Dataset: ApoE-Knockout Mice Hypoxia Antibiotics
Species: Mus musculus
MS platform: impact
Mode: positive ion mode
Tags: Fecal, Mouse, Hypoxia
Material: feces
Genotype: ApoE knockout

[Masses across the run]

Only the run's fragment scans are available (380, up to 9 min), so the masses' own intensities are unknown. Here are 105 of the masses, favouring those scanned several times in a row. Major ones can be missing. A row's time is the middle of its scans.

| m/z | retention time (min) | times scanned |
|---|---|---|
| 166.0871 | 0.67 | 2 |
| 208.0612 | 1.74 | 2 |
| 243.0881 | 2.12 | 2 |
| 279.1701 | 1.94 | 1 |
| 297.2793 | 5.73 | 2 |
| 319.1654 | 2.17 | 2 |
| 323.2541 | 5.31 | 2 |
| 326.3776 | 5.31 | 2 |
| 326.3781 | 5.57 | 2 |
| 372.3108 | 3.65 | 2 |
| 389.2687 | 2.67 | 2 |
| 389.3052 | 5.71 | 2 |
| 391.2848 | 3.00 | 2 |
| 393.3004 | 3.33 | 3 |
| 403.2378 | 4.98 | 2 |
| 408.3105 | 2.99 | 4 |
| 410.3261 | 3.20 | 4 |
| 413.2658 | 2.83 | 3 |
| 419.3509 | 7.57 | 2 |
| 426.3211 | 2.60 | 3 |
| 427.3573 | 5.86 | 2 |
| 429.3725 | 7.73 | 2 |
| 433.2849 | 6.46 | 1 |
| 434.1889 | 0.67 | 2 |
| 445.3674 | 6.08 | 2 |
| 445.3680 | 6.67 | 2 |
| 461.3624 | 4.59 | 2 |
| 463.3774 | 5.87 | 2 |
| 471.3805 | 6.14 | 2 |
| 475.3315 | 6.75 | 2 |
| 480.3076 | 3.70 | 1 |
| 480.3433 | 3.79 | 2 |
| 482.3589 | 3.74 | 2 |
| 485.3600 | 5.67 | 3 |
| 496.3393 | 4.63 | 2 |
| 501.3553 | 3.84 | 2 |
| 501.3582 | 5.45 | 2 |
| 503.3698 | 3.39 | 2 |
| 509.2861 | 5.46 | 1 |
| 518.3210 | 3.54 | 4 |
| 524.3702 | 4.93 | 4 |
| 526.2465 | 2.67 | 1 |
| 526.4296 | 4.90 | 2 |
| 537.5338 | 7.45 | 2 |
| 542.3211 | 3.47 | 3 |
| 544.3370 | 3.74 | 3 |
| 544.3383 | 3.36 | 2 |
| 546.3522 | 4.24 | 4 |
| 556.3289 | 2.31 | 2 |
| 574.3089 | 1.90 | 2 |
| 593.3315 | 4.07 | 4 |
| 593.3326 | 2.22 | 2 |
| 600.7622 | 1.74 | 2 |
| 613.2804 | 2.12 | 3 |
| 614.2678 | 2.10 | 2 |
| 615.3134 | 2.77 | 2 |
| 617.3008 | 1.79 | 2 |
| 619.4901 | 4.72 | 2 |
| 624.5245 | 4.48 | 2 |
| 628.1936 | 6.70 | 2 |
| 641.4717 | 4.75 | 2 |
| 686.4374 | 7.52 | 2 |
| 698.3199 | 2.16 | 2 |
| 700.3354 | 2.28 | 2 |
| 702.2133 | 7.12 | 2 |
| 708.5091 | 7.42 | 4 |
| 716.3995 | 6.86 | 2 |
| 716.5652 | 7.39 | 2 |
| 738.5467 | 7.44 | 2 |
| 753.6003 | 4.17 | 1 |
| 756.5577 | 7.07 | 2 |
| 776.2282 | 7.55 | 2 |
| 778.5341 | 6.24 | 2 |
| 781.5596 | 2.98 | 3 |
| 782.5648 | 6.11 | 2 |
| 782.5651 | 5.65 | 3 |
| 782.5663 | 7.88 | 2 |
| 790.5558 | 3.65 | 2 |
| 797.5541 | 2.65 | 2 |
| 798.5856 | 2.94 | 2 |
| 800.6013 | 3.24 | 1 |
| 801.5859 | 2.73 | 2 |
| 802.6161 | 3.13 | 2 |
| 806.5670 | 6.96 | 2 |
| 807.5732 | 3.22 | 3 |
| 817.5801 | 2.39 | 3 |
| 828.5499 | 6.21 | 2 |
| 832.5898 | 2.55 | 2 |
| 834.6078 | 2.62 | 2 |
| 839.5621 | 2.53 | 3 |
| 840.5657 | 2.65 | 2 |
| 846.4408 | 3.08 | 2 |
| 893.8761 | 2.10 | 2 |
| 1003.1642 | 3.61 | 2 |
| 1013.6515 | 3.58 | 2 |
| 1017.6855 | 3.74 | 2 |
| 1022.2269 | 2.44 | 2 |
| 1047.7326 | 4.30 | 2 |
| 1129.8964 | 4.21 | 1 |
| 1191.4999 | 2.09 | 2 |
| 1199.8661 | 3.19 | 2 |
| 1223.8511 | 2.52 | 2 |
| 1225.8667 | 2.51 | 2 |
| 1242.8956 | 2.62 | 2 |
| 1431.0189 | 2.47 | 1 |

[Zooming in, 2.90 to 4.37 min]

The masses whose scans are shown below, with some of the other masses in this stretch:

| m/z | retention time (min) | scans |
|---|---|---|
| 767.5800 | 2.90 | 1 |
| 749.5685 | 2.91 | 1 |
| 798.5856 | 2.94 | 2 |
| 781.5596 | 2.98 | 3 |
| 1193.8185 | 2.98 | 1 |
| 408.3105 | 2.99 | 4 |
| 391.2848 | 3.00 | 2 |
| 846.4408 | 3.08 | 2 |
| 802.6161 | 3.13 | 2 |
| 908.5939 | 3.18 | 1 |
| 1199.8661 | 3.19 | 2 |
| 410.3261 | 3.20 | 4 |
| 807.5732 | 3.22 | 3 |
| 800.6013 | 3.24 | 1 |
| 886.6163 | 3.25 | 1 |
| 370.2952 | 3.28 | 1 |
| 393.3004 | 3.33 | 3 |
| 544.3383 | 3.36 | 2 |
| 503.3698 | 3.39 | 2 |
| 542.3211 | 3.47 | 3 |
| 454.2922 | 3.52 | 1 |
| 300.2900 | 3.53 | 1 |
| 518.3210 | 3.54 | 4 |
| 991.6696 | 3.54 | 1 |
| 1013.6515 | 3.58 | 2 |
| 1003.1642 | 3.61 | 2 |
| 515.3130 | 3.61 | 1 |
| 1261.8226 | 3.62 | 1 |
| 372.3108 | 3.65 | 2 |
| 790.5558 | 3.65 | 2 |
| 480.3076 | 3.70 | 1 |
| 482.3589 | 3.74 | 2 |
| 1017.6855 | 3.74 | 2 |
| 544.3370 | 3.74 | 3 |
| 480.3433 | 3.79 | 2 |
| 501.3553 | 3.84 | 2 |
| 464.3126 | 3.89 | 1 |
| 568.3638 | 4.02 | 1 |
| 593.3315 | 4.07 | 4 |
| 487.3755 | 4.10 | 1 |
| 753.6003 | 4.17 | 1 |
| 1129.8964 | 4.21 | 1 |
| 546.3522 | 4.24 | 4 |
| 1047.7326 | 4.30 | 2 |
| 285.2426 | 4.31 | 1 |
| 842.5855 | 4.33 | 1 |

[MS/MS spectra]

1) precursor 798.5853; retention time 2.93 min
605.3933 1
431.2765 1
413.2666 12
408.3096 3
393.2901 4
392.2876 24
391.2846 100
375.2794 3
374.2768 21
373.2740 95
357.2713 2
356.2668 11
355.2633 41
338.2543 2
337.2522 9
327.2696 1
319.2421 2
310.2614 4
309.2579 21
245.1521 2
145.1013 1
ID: Best ion formula, uncertain: C48H80NO8+. This ion alone may not settle the call.
Assigned peaks:
- 309.2579 C23H33+
- 337.2522 C24H33O+
- 355.2633 C24H35O2+
- 373.2740 C24H37O3+
- 391.2846 C24H39O4+

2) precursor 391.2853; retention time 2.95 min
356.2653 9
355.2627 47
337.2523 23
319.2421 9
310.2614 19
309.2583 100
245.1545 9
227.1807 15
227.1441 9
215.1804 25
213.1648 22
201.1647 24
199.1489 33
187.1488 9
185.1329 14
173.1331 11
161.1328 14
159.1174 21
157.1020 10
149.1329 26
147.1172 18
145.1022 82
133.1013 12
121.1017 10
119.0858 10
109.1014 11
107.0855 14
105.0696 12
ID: [M+H]+, C24H38O4, C1CC(C(C)CCC(=O)O)C2(C)C(=O)CC3C(CCC4CC(O)CCC43C)C12, 12-Ketolithocholic acid [level 2]. Class: Steroids and steroid derivatives.
Assigned peaks:
- 105.0696 C8H9+
- 107.0855 C8H11+
- 109.1014 C8H13+
- 119.0858 C9H11+
- 121.1017 C9H13+
- 133.1013 C10H13+
- 145.1022 C11H13+
- 147.1172 C11H15+
- 149.1329 C11H17+
- 157.1020 C12H13+
- 159.1174 C12H15+
- 161.1328 C12H17+
- 173.1331 C13H17+
- 185.1329 C14H17+
- 187.1488 C14H19+
- 199.1489 C15H19+
- 201.1647 C15H21+
- 213.1648 C16H21+
- 215.1804 C16H23+
- 227.1807 C17H23+
- 245.1545 C16H21O2+
- 309.2583 C23H33+
- 319.2421 C24H31+
- 337.2523 C24H33O+ (3 H2O lost)
- 355.2627 C24H35O2+ (2 H2O lost)

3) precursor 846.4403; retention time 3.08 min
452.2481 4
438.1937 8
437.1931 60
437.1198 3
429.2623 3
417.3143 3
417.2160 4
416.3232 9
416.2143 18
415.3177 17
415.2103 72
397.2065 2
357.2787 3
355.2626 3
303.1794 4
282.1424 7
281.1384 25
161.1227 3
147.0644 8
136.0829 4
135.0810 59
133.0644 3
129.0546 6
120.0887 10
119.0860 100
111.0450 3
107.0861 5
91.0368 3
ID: Best ion formula, uncertain: C48H64NO12+. This ion alone may not settle the call.
Assigned peaks:
- 107.0861 C8H11+
- 119.0860 C9H11+
- 129.0546 C6H9O3+
- 135.0810 C9H11O+
- 281.1384 C15H21O5+
- 303.1794 C15H27O6+
- 415.2103 C24H31O6+
- 437.1931 C33H25O+
- 452.2481 C20H38NO10+

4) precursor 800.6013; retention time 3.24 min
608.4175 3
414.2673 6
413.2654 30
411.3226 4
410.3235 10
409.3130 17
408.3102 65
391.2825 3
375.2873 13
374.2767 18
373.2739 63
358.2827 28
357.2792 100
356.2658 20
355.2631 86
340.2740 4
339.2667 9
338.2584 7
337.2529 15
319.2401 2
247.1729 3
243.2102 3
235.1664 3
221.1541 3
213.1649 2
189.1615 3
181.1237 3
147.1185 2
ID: Best ion formula, uncertain: C48H82NO8+.
Assigned peaks:
- 337.2529 C24H33O+
- 355.2631 C24H35O2+
- 357.2792 C24H37O2+
- 373.2739 C24H37O3+
- 408.3102 C24H42NO4+

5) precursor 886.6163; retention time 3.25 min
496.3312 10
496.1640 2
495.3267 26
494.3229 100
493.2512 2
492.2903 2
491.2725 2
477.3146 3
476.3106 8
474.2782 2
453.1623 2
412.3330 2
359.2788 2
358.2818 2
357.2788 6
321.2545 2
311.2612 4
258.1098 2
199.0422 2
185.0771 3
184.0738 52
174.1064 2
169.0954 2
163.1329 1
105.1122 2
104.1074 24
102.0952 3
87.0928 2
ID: Best ion formula, uncertain: C48H89NO11P+. A better scan would help confirm this.
Assigned peaks:
- 104.1074 C5H14NO+
- 184.0738 C5H15NO4P+
- 357.2788 C24H37O2+
- 494.3229 C24H49NO7P+

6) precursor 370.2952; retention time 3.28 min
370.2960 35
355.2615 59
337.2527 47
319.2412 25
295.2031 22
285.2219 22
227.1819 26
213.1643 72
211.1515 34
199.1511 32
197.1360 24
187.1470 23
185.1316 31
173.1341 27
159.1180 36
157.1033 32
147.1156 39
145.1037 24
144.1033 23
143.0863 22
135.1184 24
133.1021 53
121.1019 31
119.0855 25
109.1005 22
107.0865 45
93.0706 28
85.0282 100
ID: Best ion formula, uncertain: C21H40NO4+.

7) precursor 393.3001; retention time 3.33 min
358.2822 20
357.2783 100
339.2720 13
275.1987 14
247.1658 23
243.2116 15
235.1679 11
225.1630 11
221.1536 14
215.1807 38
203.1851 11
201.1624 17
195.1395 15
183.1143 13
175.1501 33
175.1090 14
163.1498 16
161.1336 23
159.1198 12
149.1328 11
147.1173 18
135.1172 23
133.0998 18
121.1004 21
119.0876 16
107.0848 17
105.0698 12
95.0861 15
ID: Tentatively Deoxycholic acid, CC(CCC(=O)O)C1CCC2C3CCC4CC(O)CCC4(C)C3CC(O)C12C or a related isomer (C24H40O4, [M+H]+). Likely class: Steroids and steroid derivatives.
Assigned peaks:
- 95.0861 C7H11+
- 105.0698 C8H9+
- 107.0848 C8H11+
- 121.1004 C9H13+
- 135.1172 C10H15+
- 147.1173 C11H15+
- 149.1328 C11H17+
- 161.1336 C12H17+
- 195.1395 C12H19O2+
- 215.1807 C16H23+
- 221.1536 C14H21O2+
- 243.2116 C18H27+
- 357.2783 C24H37O2+ (2 H2O lost)
Chance of each structure for C24H40O4 [M+H]+:
- Deoxycholic acid, CC(CCC(=O)O)C1CCC2C3CCC4CC(O)CCC4(C)C3CC(O)C12C: 37%
- Hyodeoxycholic acid, CC(CCC(=O)O)C1CCC2C3CC(O)C4CC(O)CCC4(C)C3CCC12C: 11%
- ChenoDeoxyCholic acid, CC(CCC(=O)O)C1CCC2C3C(O)CC4CC(O)CCC4(C)C3CCC12C: 11%
- CC(CCC(=O)O)C1CCC2C3CCC4CC(O)CCC4(C)C3C(O)CC12C: 4%
- not listed: 37%

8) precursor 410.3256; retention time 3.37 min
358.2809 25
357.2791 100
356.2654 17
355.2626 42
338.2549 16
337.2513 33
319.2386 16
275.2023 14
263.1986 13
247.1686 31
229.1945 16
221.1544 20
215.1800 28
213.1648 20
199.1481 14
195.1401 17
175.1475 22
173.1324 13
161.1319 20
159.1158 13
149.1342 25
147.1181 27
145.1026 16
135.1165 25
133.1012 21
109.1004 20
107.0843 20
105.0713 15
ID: [M+NH4]+ of C24H40O4; probably Deoxycholic acid, CC(CCC(=O)O)C1CCC2C3CCC4CC(O)CCC4(C)C3CC(O)C12C or a near isomer. Likely class: Steroids and steroid derivatives.
Assigned peaks:
- 105.0713 C8H9+
- 109.1004 C8H13+
- 133.1012 C10H13+
- 135.1165 C10H15+
- 145.1026 C11H13+
- 147.1181 C11H15+
- 161.1319 C12H17+
- 173.1324 C13H17+
- 175.1475 C13H19+
- 199.1481 C15H19+
- 213.1648 C16H21+
- 215.1800 C16H23+
- 221.1544 C14H21O2+
- 357.2791 C24H37O2+ (2 H2O + NH3 lost)
Chance of each structure for C24H40O4 [M+NH4]+:
- Deoxycholic acid, CC(CCC(=O)O)C1CCC2C3CCC4CC(O)CCC4(C)C3CC(O)C12C: 14%
- Hyodeoxycholic acid, CC(CCC(=O)O)C1CCC2C3CC(O)C4CC(O)CCC4(C)C3CCC12C: 11%
- ChenoDeoxyCholic acid, CC(CCC(=O)O)C1CCC2C3C(O)CC4CC(O)CCC4(C)C3CCC12C: 7%
- CC1CCC2(C)C(C1)CC(O)C1C3CCC(C(C)CCC(=O)O)C3C(O)CC12: 6%
- CC(CCC(=O)O)C1CCC2C3CCC4CC(O)CCC4(C)C3C(O)CC12C: 4%
- not listed: 58%

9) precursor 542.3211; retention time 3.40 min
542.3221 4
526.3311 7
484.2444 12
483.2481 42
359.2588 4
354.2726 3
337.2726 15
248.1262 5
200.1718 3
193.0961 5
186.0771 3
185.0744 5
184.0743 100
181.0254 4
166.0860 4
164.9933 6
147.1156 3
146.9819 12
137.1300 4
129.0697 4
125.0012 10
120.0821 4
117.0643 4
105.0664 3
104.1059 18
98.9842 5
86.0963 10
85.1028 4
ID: Best ion formula, uncertain: C26H50NNaO7P+. Likely class: Glycerophospholipids.
Assigned peaks:
- 86.0963 C5H12N+
- 146.9819 C2H5NaO4P+
- 164.9933 C2H7NaO5P+
- 248.1262 C12H19NNaO3+
- 483.2481 C23H41NaO7P+ (C3H9N lost)
- 484.2444 C22H40NNaO7P+ (C4H10 lost)
- 542.3221 C26H50NNaO7P+ precursor

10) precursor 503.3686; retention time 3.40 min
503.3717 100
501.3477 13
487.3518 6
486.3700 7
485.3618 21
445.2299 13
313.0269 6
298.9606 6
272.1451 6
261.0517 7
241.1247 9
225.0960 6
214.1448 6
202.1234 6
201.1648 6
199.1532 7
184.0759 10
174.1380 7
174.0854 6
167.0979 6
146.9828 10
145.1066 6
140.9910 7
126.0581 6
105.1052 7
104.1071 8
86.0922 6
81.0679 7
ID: Precursor loses H2O to 485.3618. Fragments with one fitting formula: 104.1071 C5H14NO+.

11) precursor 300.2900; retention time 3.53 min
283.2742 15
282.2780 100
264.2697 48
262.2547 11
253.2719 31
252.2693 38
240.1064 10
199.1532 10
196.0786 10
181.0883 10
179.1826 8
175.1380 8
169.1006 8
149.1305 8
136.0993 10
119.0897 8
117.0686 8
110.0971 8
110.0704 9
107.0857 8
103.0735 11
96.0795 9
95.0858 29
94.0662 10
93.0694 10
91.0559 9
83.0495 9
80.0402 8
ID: A weak lead: SPB 18:1;O2, C18H37NO2, [M+H]+.
Assigned peaks:
- 83.0495 C5H7O+
- 93.0694 C7H9+
- 94.0662 C6H8N+
- 95.0858 C7H11+
- 107.0857 C8H11+
- 110.0971 C7H12N+
- 252.2693 C17H34N+ (CH4O2 lost)
- 264.2697 C18H34N+ (2 H2O lost)
- 282.2780 C18H36NO+ (H2O lost)

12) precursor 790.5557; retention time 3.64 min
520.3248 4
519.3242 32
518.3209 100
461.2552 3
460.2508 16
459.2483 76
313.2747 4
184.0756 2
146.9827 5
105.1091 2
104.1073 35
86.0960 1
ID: A weak lead: PC 34:2;O2, C42H80NO10P, [M+H]+. A better scan would help confirm this.
Assigned peaks:
- 104.1073 C5H14NO+

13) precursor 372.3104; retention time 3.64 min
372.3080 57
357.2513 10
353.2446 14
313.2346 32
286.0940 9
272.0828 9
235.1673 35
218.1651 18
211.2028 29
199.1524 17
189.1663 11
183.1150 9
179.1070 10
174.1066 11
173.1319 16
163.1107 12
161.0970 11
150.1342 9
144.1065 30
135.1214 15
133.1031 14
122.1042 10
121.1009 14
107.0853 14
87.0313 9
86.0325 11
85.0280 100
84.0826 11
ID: Fragments with one fitting formula: 121.1009 C9H13+, 107.0853 C8H11+, 85.0280 C4H5O2+.

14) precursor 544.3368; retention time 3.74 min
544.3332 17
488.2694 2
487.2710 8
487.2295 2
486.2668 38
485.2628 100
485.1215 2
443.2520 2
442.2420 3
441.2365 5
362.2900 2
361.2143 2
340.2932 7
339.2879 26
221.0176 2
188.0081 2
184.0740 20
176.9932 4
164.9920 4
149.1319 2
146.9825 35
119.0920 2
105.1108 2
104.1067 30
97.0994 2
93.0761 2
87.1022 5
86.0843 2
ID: Likely formula C26H52NO7P ([M+Na]+, ion C26H52NNaO7P+). Likely class: Glycerophospholipids.
Assigned peaks:
- 104.1067 C5H14NO+
- 146.9825 C2H5NaO4P+
- 441.2365 C21H39NaO6P+
- 485.2628 C23H43NaO7P+ (C3H9N lost)
- 544.3332 C26H52NNaO7P+ precursor

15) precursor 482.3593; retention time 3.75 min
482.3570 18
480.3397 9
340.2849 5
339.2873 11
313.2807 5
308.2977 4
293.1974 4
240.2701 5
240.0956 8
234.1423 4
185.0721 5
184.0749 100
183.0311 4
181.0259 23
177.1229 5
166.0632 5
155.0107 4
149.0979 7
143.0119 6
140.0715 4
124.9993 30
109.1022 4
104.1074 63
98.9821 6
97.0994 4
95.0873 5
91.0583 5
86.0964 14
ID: Likely the lipid LPC O-16:0 (C24H52NO6P, [M+H]+).
Assigned peaks:
- 86.0964 C5H12N+
- 104.1074 C5H14NO+
- 109.1022 C8H13+
- 124.9993 C2H6O4P+
- 143.0119 C2H8O5P+
- 155.0107 C3H8O5P+
- 166.0632 C5H13NO3P+
- 181.0259 C5H10O5P+
- 240.2701 C16H34N+
- 482.3570 C24H53NO6P+ precursor

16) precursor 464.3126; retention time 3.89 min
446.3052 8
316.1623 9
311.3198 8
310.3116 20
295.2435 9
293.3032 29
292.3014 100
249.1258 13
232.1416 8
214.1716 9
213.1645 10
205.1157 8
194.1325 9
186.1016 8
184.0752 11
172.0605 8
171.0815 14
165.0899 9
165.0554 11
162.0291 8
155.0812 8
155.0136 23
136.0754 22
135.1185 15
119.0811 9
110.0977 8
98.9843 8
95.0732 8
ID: Best ion formula, uncertain: C23H47NO6P+.
Assigned peaks:
- 98.9843 H4O4P+
- 110.0977 C7H12N+
- 136.0754 C8H10NO+
- 165.0554 C9H9O3+
- 171.0815 C12H11O+
- 184.0752 C12H10NO+
- 213.1645 C16H21+
- 249.1258 C11H22O4P+
- 292.3014 C20H38N+
- 295.2435 C22H31+
- 310.3116 C20H40NO+
- 446.3052 C23H45NO5P+ (H2O lost)

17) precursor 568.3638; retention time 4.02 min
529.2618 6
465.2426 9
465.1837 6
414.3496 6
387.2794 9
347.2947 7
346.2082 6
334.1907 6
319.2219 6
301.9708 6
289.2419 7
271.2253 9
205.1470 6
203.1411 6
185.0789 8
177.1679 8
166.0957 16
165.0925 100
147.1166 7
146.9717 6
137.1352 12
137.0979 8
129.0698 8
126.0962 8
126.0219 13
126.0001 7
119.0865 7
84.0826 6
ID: Best ion formula, uncertain: C31H54NO6S+. A better scan would help confirm this.
Assigned peaks:
- 119.0865 C9H11+
- 126.0001 C5H4NOS+
- 126.0219 C2H8NO3S+
- 129.0698 C10H9+
- 147.1166 C11H15+
- 165.0925 C10H13O2+
- 347.2947 C23H39O2+

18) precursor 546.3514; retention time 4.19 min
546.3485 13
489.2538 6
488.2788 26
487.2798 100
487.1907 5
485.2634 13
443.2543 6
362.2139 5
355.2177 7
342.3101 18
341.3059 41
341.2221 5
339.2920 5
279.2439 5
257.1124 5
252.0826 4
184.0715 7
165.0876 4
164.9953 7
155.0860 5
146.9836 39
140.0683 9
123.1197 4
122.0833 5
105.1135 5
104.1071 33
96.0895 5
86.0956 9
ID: A weak lead: LPC 18:0, C26H54NO7P, [M+Na]+.
Assigned peaks:
- 86.0956 C5H12N+
- 104.1071 C5H14NO+
- 140.0683 C5H11NNaO2+
- 146.9836 C4H4O4P+
- 155.0860 C12H11+
- 339.2920 C21H39O3+
- 341.2221 C17H35NaO3P+
- 341.3059 C21H41O3+
- 443.2543 C21H41NaO6P+
- 487.2798 C23H45NaO7P+ (C3H9N lost)
- 488.2788 C22H44NNaO7P+ (C4H10 lost)
- 546.3485 C26H54NNaO7P+ precursor

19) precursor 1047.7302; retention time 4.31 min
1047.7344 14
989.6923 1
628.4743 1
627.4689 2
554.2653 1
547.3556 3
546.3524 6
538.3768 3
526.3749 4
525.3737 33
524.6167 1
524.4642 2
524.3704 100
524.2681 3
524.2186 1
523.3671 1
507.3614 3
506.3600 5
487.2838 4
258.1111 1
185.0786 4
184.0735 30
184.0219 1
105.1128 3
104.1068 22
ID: Elutes with scan 18, and together they fit one molecule, C26H54NO7P, as [M+Na]+ there and [2M+H]+ here. So this ion is probably C52H109N2O14P2+.

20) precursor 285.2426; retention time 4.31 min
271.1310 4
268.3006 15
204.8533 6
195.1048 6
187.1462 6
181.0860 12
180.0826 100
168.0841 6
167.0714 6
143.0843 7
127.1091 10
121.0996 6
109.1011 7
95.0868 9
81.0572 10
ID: Best ion formula, uncertain: C17H33O3+. The call may need more than this one scan. Much of the strong signal is not assigned to this ion.

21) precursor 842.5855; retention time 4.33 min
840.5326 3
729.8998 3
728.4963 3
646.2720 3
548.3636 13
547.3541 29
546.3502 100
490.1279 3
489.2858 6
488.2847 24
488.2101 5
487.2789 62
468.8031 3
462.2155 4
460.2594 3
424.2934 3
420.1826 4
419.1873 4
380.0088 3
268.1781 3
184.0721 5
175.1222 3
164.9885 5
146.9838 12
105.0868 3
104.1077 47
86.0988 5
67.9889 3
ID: Best ion formula, uncertain: C46H85NO10P+. A better scan would help confirm this.

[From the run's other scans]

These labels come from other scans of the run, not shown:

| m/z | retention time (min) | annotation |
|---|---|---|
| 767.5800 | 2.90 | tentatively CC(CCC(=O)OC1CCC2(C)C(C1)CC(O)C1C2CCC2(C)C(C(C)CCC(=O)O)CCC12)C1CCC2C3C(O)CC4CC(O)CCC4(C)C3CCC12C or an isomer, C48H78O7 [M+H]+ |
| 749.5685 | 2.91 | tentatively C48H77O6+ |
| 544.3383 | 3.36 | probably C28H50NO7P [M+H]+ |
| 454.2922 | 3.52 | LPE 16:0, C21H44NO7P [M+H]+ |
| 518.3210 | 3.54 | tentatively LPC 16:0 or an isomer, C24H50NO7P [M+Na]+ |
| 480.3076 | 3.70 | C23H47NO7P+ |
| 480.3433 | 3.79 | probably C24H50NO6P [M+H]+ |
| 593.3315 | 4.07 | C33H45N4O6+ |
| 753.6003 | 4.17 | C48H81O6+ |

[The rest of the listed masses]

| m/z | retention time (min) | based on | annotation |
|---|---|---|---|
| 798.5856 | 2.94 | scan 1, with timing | probably [2M+NH4]+ of the molecule that gives 391.2848 (putatively 12-Ketolithocholic acid) |
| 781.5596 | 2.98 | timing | probably [2M+H]+ of the molecule that gives 391.2848 (putatively 12-Ketolithocholic acid) |
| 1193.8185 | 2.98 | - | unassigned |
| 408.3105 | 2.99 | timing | probably [M+NH4]+ of the molecule that gives 391.2848 (putatively 12-Ketolithocholic acid) |
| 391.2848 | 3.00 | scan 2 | putatively 12-Ketolithocholic acid, C24H38O4 [M+H]+ |
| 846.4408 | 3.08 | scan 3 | tentatively C48H64NO12+ |
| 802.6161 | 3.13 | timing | probably [2M+NH4]+ of the molecule that gives 410.3261 (likely Deoxycholic acid or an isomer) |
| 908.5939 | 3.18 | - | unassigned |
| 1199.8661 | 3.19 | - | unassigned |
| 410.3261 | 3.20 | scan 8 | likely Deoxycholic acid or an isomer, C24H40O4 [M+NH4]+ |
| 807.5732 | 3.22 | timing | probably [2M+Na]+ of the molecule that gives 410.3261 (likely Deoxycholic acid or an isomer) |
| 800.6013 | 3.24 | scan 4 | tentatively C48H82NO8+ |
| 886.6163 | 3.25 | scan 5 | tentatively C48H89NO11P+ |
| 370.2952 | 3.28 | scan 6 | tentatively C21H40NO4+ |
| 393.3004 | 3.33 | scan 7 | tentatively Deoxycholic acid or an isomer, C24H40O4 [M+H]+ |
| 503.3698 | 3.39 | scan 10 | unassigned |
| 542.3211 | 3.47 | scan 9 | tentatively C26H50NNaO7P+ |
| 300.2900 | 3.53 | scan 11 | tentatively SPB 18:1;O2, C18H37NO2 [M+H]+ |
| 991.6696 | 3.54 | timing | probably [2M+H]+ of the molecule that gives 518.3210 (tentatively LPC 16:0 or an isomer) |
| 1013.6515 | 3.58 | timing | probably [2M+Na]+ of the molecule that gives 518.3210 (tentatively LPC 16:0 or an isomer) |
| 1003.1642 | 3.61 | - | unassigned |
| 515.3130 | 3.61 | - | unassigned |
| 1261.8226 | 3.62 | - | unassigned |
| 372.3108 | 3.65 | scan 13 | unassigned |
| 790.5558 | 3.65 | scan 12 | tentatively PC 34:2;O2, C42H80NO10P [M+H]+ |
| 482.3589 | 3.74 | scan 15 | likely LPC O-16:0, C24H52NO6P [M+H]+ |
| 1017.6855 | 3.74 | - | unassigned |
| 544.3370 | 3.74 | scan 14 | probably C26H52NO7P [M+Na]+ |
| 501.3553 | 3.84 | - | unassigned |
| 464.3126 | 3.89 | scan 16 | tentatively C23H47NO6P+ |
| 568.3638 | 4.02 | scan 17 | tentatively C31H54NO6S+ |
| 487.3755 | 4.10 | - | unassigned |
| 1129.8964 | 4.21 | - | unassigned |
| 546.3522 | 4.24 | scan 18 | tentatively LPC 18:0, C26H54NO7P [M+Na]+ |
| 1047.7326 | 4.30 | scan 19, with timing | probably [2M+H]+ of the molecule that gives 546.3522 (tentatively LPC 18:0) |
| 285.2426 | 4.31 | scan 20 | tentatively C17H33O3+ (the spectrum may be mixed) |
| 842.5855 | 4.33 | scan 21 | tentatively C46H85NO10P+ |

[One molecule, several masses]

- At 3.00 min, 4 masses probably come from one molecule, putatively 12-Ketolithocholic acid (C24H38O4): 391.2848 [M+H]+, 408.3105 [M+NH4]+, 781.5596 [2M+H]+ and 798.5856 [2M+NH4]+.
- At 3.20 min, 3 masses probably come from one molecule, likely Deoxycholic acid or an isomer (C24H40O4): 410.3261 [M+NH4]+, 807.5732 [2M+Na]+ and 802.6161 [2M+NH4]+.
- At 3.54 min, 3 masses probably come from one molecule, tentatively LPC 16:0 or an isomer (C24H50NO7P): 518.3210 [M+Na]+, 991.6696 [2M+H]+ and 1013.6515 [2M+Na]+.
- At 4.24 min, 2 masses probably come from one molecule, tentatively LPC 18:0 (C26H54NO7P): 546.3522 [M+Na]+ and 1047.7326 [2M+H]+.